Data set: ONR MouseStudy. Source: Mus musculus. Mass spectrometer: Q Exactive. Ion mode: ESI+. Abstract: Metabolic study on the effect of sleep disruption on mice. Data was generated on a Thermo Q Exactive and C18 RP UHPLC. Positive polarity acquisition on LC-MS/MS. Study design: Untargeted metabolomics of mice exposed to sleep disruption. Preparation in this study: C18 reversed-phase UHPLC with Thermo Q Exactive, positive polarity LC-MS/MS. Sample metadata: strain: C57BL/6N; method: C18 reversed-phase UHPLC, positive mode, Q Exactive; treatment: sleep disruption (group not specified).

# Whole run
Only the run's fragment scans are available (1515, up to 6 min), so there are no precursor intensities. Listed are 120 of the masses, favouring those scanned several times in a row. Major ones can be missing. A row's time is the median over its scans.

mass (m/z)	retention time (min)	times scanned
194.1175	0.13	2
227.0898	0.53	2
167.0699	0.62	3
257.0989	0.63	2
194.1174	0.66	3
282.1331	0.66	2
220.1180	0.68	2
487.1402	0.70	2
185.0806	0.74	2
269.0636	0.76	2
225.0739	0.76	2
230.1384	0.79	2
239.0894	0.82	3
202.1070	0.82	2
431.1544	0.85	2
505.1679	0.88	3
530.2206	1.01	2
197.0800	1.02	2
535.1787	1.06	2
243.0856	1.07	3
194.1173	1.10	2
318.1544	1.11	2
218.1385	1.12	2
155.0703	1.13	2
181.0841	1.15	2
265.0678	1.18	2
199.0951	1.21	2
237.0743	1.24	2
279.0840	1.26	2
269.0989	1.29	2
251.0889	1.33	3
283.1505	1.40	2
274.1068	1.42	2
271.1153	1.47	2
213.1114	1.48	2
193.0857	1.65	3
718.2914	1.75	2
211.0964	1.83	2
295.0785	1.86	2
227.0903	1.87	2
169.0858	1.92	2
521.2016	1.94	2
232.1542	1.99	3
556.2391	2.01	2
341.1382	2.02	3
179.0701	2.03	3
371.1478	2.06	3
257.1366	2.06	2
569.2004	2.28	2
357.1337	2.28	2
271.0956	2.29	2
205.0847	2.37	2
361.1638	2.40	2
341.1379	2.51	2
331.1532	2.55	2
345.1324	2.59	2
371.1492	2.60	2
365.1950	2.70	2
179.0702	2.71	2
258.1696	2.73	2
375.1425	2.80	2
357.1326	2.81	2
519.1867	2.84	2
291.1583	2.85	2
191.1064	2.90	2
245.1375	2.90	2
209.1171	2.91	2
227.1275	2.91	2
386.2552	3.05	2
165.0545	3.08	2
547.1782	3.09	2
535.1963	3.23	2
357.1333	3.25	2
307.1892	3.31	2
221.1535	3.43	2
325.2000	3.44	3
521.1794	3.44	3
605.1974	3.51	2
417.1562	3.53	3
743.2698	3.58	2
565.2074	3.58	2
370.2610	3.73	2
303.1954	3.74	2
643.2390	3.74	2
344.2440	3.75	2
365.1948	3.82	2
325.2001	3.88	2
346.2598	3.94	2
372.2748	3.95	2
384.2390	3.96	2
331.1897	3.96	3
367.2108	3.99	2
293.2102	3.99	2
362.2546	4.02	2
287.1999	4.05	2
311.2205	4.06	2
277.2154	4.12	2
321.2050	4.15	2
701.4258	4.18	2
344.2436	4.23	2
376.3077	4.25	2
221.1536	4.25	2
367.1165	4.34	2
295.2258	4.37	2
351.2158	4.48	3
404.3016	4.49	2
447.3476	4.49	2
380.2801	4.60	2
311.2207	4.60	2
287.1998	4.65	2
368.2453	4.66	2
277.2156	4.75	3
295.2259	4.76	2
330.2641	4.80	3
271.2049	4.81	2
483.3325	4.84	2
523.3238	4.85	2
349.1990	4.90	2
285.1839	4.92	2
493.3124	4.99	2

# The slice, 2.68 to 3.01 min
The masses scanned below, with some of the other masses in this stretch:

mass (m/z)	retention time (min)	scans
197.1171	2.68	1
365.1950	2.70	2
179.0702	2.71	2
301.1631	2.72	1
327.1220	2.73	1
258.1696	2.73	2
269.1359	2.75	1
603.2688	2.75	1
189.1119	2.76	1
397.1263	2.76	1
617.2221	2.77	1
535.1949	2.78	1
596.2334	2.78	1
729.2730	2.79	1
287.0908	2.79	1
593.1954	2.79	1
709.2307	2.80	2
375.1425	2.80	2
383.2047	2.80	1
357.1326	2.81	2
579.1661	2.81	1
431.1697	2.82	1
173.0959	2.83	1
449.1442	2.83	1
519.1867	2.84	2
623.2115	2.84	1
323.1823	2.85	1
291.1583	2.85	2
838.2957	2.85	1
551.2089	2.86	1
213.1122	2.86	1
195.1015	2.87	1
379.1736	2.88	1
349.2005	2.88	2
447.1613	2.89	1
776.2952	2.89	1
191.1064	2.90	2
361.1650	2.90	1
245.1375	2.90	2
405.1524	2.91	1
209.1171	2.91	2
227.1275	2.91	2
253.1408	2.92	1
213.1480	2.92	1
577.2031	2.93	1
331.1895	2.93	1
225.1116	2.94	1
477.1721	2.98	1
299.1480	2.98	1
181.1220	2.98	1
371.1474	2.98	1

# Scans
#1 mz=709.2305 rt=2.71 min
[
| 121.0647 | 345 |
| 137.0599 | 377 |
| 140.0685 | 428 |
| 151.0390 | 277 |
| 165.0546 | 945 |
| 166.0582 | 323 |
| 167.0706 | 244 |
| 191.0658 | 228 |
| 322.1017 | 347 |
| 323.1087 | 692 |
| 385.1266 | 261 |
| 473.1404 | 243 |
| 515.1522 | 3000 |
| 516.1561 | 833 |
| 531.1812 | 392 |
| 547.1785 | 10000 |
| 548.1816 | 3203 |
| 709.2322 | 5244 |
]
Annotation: Peaks explained: 531.1812 C25H32NaO11+, 515.1522 C24H28NaO11+, 473.1404 C22H26NaO10+, 165.0546 C9H9O3+, 121.0647 C8H9O+. Putatively Nuezhenide (C31H42O17, [M+Na]+): CC=C1C(OC2OC(CO)C(O)C(O)C2O)OC=C(C(=O)OC)C1CC(=O)OCC1OC(OCCc2ccc(O)cc2)C(O)C(O)C1O Stereochemistry is not determined. Belongs to Lipids and lipid-like molecules > Saccharolipids.

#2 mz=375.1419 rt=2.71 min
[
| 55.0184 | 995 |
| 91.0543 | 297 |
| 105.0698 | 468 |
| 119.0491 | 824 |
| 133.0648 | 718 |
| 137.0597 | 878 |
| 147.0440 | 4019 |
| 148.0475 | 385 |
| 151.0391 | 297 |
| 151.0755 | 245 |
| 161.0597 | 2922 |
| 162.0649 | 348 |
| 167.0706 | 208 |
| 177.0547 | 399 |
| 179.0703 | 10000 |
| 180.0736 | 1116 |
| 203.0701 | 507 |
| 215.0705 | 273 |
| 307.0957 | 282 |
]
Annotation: Fragments: 179.0703 C10H11O3+, 161.0597 C10H9O2+, 147.0440 C9H7O2+, 55.0184 C3H3O+. C20H23O7+; most likely C20H22O7 as [M+H]+. No structure assigned.
Candidates for C20H22O7 [M+H]+, with the chance of each: Erythro-Guaiacylglycerol-beta-coniferyl aldehyde ether, COc1cc(C(O)C(CO)Oc2ccc(C=CC=O)cc2OC)ccc1O, p=0.21; COc1cc(C(O)C(O)COc2ccc(C=CC=O)cc2OC)ccc1O, p=0.12; not listed, p=0.67

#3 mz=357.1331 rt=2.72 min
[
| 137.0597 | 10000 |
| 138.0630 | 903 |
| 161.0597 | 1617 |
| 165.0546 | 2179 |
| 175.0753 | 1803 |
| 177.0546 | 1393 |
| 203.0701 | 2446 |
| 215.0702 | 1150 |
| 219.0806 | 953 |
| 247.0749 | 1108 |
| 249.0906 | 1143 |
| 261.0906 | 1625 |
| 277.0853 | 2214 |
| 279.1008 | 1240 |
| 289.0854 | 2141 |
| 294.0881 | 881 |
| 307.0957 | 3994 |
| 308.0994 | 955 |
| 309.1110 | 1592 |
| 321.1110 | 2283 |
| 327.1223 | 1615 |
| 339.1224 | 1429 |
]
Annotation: Fragments: 307.0957 C19H15O4+, 203.0701 C12H11O3+. Composition C20H21O6+; not identified further. May be an in-source fragment.

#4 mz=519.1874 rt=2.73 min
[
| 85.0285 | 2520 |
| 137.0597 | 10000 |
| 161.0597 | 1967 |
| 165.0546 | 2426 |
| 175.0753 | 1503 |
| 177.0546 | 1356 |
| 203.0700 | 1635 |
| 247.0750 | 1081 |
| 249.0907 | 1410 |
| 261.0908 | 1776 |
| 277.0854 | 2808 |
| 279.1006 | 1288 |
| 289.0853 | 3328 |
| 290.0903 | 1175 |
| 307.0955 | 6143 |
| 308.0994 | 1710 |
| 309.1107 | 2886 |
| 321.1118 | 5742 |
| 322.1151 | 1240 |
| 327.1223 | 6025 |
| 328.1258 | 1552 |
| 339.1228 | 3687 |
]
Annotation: Precursor loses C6H12O6 to 339.1228. [M+H]+ of C26H30O11; a weak lead is COc1cc(C2Oc3c(OC)cc(C=CC=O)cc3C2COC2OC(CO)C(O)C(O)C2O)ccc1O or something close to it. Class: 2-arylbenzofuran flavonoids.
Candidates for C26H30O11 [M+H]+, with the chance of each: COc1cc(C2Oc3c(OC)cc(C=CC=O)cc3C2COC2OC(CO)C(O)C(O)C2O)ccc1O, p=0.20; not listed, p=0.80

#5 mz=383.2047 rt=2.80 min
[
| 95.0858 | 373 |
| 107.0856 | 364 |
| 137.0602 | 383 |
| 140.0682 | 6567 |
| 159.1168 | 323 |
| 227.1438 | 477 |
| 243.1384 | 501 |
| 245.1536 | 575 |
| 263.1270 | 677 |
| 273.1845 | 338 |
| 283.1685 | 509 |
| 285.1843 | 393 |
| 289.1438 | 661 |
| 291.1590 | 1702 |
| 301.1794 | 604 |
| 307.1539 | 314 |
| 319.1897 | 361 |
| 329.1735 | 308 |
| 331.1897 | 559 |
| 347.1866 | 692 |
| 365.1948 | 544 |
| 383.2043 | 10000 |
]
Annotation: Ion formula probably C20H31O7+. This ion alone may not settle the call.

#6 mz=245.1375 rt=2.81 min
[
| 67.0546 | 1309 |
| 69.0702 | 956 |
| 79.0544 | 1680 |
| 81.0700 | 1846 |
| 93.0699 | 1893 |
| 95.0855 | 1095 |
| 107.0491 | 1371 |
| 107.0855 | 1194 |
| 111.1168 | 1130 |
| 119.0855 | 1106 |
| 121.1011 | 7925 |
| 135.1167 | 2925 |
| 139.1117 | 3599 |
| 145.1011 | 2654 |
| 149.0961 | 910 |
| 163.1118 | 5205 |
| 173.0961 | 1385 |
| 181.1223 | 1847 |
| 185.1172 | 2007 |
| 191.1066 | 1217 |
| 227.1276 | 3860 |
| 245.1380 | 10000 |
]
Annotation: Assigned ions: 163.1118 C11H15O+, 121.1011 C9H13+. C12H21O5+; most likely C12H20O5 as [M+H]+. No structure assigned.
Candidates for C12H20O5 [M+H]+, with the chance of each: Pandangolide 1a, CC1CCCCCC(O)C(=O)C(O)CC(=O)O1, p=0.09; 6-[5-(carboxymethyl)oxolan-2-yl]hexanoic acid, O=C(O)CCCCCC1CCC(CC(=O)O)O1, p=0.05; O=C(O)CCCCCCCC1OC(=O)CC1O, p=0.03; not listed, p=0.83

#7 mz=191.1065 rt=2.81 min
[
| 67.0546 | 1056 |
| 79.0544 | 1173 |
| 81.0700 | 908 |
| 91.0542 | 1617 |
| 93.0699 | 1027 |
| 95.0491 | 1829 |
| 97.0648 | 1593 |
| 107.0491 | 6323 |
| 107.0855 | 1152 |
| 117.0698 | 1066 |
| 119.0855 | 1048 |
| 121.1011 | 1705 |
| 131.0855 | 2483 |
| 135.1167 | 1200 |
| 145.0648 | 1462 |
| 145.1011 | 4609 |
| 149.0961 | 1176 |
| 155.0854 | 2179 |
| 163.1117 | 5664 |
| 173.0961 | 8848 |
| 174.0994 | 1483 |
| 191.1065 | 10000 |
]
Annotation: Composition C12H15O2+; not identified further.

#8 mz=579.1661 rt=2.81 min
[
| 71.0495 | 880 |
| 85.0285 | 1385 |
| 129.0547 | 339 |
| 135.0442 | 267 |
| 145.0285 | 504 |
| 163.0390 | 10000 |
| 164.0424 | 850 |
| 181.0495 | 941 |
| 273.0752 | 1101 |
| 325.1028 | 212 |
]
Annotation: Candidate ion formulas, none certain: C22H31N2O16+, score 0.57; C34H27O9+, score 0.13. Assuming C22H31N2O16+: fragment formulas: 273.0752 C15H13O5+, 181.0495 C9H9O4+, 163.0390 C9H7O3+, 85.0285 C4H5O2+.

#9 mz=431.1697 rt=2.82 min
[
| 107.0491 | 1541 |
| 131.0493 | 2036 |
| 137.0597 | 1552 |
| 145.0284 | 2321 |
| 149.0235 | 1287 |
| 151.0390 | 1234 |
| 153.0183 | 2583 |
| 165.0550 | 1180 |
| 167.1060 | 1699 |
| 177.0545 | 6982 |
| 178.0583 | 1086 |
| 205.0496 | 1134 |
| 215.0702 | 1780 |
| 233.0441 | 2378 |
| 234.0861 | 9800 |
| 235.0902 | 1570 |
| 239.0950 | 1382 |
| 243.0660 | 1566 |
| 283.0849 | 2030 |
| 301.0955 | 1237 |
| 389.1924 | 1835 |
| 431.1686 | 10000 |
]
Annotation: Ion formula probably C21H28NaO8+. A better scan would help confirm this.
Candidates for C21H28O8 [M+Na]+, with the chance of each: COc1cc(C(O)C(CO)Oc2c(OC)cc(CCCO)cc2OC)ccc1O, p=0.40; not listed, p=0.60

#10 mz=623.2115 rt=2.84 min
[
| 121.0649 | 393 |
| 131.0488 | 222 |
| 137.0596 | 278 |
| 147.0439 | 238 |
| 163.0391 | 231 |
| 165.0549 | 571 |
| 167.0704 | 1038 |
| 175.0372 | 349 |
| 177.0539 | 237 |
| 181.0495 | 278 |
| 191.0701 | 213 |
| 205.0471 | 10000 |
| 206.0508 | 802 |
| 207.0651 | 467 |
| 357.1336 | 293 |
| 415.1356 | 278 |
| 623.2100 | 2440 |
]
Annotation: C31H36NaO12+; most likely C31H36O12 as [M+Na]+. No structure assigned.

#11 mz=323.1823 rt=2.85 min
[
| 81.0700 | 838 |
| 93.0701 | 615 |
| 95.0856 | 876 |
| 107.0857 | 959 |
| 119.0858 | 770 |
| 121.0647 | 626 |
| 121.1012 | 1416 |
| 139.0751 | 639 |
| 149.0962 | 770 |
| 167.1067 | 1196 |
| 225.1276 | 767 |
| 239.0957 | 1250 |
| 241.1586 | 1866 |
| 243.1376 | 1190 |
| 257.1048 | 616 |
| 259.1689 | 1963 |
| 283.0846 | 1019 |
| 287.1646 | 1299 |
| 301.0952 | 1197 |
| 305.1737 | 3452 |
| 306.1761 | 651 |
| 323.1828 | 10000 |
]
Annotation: By mass alone: 121.1012 C9H13+, 119.0858 C9H11+, 107.0857 C8H11+, 95.0856 C7H11+, 81.0700 C6H9+.

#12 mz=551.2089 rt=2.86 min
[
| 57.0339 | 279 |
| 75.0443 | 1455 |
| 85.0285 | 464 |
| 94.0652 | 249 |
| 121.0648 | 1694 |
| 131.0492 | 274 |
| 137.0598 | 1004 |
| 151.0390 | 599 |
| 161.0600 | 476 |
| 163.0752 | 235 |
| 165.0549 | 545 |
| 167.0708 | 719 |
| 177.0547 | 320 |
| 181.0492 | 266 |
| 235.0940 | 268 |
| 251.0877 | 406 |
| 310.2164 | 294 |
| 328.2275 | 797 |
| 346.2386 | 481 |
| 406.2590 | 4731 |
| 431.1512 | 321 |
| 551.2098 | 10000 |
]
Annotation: By mass alone: 167.0708 C9H11O3+, 121.0648 C8H9O+, 85.0285 C4H5O2+, 75.0443 C3H7O2+, 57.0339 C3H5O+.

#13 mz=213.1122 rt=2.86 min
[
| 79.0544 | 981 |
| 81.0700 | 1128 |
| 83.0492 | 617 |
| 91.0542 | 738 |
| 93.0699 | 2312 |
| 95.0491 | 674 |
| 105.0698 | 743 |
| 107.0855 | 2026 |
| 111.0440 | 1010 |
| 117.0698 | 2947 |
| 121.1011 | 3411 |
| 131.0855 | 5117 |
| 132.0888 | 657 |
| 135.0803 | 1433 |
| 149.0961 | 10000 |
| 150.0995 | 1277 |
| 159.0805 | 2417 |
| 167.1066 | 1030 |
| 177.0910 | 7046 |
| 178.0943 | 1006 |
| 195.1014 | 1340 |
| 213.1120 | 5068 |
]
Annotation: Composition C11H17O4+; not identified further.

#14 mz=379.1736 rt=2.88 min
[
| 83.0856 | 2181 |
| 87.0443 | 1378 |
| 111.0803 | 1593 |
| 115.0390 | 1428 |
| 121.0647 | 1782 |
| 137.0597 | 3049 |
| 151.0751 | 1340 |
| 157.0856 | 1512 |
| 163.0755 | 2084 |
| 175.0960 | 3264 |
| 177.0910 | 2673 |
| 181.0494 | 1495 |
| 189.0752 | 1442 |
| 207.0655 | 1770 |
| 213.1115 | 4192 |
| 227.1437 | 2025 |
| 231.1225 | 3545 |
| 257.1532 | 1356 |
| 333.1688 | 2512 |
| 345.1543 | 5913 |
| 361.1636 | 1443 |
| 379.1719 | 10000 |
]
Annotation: Precursor loses H2O to 361.1636, CH2O2 to 333.1688. By mass alone: 115.0390 C5H7O3+, 87.0443 C4H7O2+, 83.0856 C6H11+.

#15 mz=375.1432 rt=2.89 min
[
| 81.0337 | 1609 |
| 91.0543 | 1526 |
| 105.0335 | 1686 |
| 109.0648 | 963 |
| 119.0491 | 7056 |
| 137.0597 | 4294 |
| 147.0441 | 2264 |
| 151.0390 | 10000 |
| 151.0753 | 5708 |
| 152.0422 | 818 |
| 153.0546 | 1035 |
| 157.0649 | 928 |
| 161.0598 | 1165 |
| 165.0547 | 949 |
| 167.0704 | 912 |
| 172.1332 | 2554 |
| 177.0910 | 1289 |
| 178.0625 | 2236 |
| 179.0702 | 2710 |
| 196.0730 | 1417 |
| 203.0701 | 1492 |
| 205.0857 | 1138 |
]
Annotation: Fragments: 151.0753 C9H11O2+, 151.0390 C8H7O3+, 119.0491 C8H7O+. C20H23O7+; most likely C20H22O7 as [M+H]+. No structure assigned.

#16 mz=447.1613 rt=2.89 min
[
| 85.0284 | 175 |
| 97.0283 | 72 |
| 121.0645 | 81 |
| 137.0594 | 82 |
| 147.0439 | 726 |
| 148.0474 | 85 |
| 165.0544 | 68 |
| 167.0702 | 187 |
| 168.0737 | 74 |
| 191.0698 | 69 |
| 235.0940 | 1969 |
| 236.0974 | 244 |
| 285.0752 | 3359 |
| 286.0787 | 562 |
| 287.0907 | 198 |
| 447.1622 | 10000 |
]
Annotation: Ion formula probably C21H28NaO9+. This ion alone may not settle the call.

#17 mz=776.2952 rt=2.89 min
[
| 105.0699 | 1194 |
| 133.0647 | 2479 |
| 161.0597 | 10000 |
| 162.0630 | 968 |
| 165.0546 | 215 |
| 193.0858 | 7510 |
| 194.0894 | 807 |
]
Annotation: Peaks explained: 193.0858 C11H13O3+, 161.0597 C10H9O2+, 133.0647 C9H9O+, 105.0699 C8H9+. Ion formula probably C34H50NO19+.

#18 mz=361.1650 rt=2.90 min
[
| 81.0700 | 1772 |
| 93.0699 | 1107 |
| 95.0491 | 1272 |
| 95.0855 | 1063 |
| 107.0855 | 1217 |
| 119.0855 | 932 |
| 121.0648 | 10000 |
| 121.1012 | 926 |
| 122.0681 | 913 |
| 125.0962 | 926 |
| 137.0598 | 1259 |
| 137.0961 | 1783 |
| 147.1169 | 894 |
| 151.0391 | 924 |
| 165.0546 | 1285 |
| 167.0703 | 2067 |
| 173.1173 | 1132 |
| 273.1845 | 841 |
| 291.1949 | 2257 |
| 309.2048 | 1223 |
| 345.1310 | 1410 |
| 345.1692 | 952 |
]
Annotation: Fragment formulas: 167.0703 C9H11O3+, 165.0546 C9H9O3+, 137.0961 C9H13O+, 121.0648 C8H9O+, 95.0491 C6H7O+, 81.0700 C6H9+. Ion formula probably C20H25O6+.

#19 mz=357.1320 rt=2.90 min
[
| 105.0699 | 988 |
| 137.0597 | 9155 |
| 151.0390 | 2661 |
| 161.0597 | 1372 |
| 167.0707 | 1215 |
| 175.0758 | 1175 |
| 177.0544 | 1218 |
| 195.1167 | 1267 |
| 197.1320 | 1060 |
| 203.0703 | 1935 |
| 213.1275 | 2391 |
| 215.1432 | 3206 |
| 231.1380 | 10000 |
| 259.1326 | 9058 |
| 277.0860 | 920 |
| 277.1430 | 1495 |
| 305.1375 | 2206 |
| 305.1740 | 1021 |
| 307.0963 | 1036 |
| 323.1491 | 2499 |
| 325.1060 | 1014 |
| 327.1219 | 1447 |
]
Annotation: Precursor loses CH2O to 327.1219, CH4O to 325.1060. Fragments: 327.1219 C19H19O5+, 259.1326 C16H19O3+, 213.1275 C15H17O+, 203.0703 C12H11O3+, 161.0597 C10H9O2+, 151.0390 C8H7O3+. Ion formula probably C20H21O6+. May be an in-source fragment.

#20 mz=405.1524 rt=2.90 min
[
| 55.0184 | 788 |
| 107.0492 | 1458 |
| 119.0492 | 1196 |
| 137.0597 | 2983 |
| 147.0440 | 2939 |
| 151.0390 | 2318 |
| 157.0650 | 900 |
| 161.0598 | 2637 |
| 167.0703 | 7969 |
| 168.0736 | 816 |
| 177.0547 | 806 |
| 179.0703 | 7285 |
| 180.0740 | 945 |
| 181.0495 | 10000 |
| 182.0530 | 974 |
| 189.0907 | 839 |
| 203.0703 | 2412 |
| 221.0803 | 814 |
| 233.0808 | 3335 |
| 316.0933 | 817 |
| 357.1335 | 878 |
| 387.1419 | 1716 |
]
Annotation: Precursor loses H2O to 387.1419. Peaks explained: 233.0808 C13H13O4+, 181.0495 C9H9O4+, 179.0703 C10H11O3+, 167.0703 C9H11O3+. C21H25O8+; most likely C21H24O8 as [M+H]+. No structure assigned.
Candidates for C21H24O8 [M+H]+, with the chance of each: COc1cc(C=CCO)ccc1OC(CO)C(=O)c1cc(OC)c(O)c(OC)c1 (in silico), p=0.10; Nitidanin, COc1cc(C2Oc3cc(C=CCO)cc(OC)c3OC2CO)cc(OC)c1O, p=0.07; COc1cc(O)cc(C2OCC3(O)C(c4cc(OC)c(O)c(OC)c4)OCC23)c1, p=0.05; not listed, p=0.78

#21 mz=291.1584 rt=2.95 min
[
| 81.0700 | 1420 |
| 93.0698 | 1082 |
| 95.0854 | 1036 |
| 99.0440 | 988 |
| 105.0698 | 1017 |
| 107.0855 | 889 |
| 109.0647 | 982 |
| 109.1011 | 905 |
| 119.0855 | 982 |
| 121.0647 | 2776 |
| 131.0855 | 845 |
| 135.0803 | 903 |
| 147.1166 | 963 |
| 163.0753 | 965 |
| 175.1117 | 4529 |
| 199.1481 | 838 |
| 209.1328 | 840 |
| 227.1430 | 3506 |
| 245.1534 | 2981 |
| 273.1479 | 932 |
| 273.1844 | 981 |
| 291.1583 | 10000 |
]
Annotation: Ion formula probably C17H23O4+.

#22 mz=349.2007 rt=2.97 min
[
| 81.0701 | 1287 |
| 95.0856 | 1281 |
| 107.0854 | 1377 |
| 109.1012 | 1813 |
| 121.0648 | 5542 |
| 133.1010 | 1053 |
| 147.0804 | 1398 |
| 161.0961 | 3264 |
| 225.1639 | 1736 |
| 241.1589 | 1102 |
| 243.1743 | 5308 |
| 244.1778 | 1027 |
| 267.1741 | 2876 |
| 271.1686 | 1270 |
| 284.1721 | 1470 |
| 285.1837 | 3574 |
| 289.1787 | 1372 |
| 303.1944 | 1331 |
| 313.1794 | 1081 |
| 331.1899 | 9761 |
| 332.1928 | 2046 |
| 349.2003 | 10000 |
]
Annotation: Assigned ions: 331.1899 C20H27O4+, 243.1743 C17H23O+, 121.0648 C8H9O+. Composition C20H29O5+; not identified further.

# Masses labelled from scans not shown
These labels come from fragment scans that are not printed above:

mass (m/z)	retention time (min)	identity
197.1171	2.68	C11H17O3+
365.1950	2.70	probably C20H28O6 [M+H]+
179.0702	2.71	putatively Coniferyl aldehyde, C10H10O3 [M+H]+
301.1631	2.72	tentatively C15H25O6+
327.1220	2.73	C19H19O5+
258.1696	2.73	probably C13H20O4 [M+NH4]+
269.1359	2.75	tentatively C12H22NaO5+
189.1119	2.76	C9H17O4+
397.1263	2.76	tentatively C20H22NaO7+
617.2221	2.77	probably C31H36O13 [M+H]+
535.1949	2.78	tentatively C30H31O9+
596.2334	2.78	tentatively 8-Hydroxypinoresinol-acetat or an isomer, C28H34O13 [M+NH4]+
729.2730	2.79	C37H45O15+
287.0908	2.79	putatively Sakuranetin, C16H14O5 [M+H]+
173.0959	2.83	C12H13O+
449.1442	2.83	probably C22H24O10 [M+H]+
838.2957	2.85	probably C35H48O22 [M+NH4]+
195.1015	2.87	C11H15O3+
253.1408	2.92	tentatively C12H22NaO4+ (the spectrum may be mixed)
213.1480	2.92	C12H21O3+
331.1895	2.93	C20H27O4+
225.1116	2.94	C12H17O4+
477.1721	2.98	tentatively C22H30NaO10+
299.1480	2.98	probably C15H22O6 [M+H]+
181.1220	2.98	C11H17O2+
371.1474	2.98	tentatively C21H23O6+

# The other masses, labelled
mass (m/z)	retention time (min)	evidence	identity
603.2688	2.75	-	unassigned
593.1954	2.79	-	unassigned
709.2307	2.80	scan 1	putatively Nuezhenide or an isomer, C31H42O17 [M+Na]+
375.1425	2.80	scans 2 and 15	probably C20H22O7 [M+H]+
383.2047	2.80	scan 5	tentatively C20H31O7+
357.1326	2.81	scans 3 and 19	C20H21O6+
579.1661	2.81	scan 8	unassigned
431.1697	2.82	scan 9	tentatively C21H28NaO8+
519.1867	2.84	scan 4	tentatively COc1cc(C2Oc3c(OC)cc(C=CC=O)cc3C2COC2OC(CO)C(O)C(O)C2O)ccc1O or an isomer, C26H30O11 [M+H]+
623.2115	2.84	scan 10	probably C31H36O12 [M+Na]+
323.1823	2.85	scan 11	unassigned
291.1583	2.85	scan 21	tentatively C17H23O4+
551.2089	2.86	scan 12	unassigned
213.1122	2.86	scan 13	C11H17O4+
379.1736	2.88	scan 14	unassigned
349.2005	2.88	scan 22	C20H29O5+
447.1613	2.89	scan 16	tentatively C21H28NaO9+
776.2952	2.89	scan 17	tentatively C34H50NO19+
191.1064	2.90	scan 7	C12H15O2+
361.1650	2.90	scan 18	tentatively C20H25O6+
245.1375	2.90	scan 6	probably C12H20O5 [M+H]+
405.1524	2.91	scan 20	probably C21H24O8 [M+H]+
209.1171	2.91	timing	probably [M+H-2H2O]+ of the molecule that gives 245.1375 (C12H20O5)
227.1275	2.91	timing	probably [M+H-H2O]+ of the molecule that gives 245.1375 (C12H20O5)
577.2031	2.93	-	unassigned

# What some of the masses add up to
- At 2.90 min, 3 masses probably come from one molecule, C12H20O5: 245.1375 [M+H]+, 227.1275 [M+H-H2O]+ and 209.1171 [M+H-2H2O]+.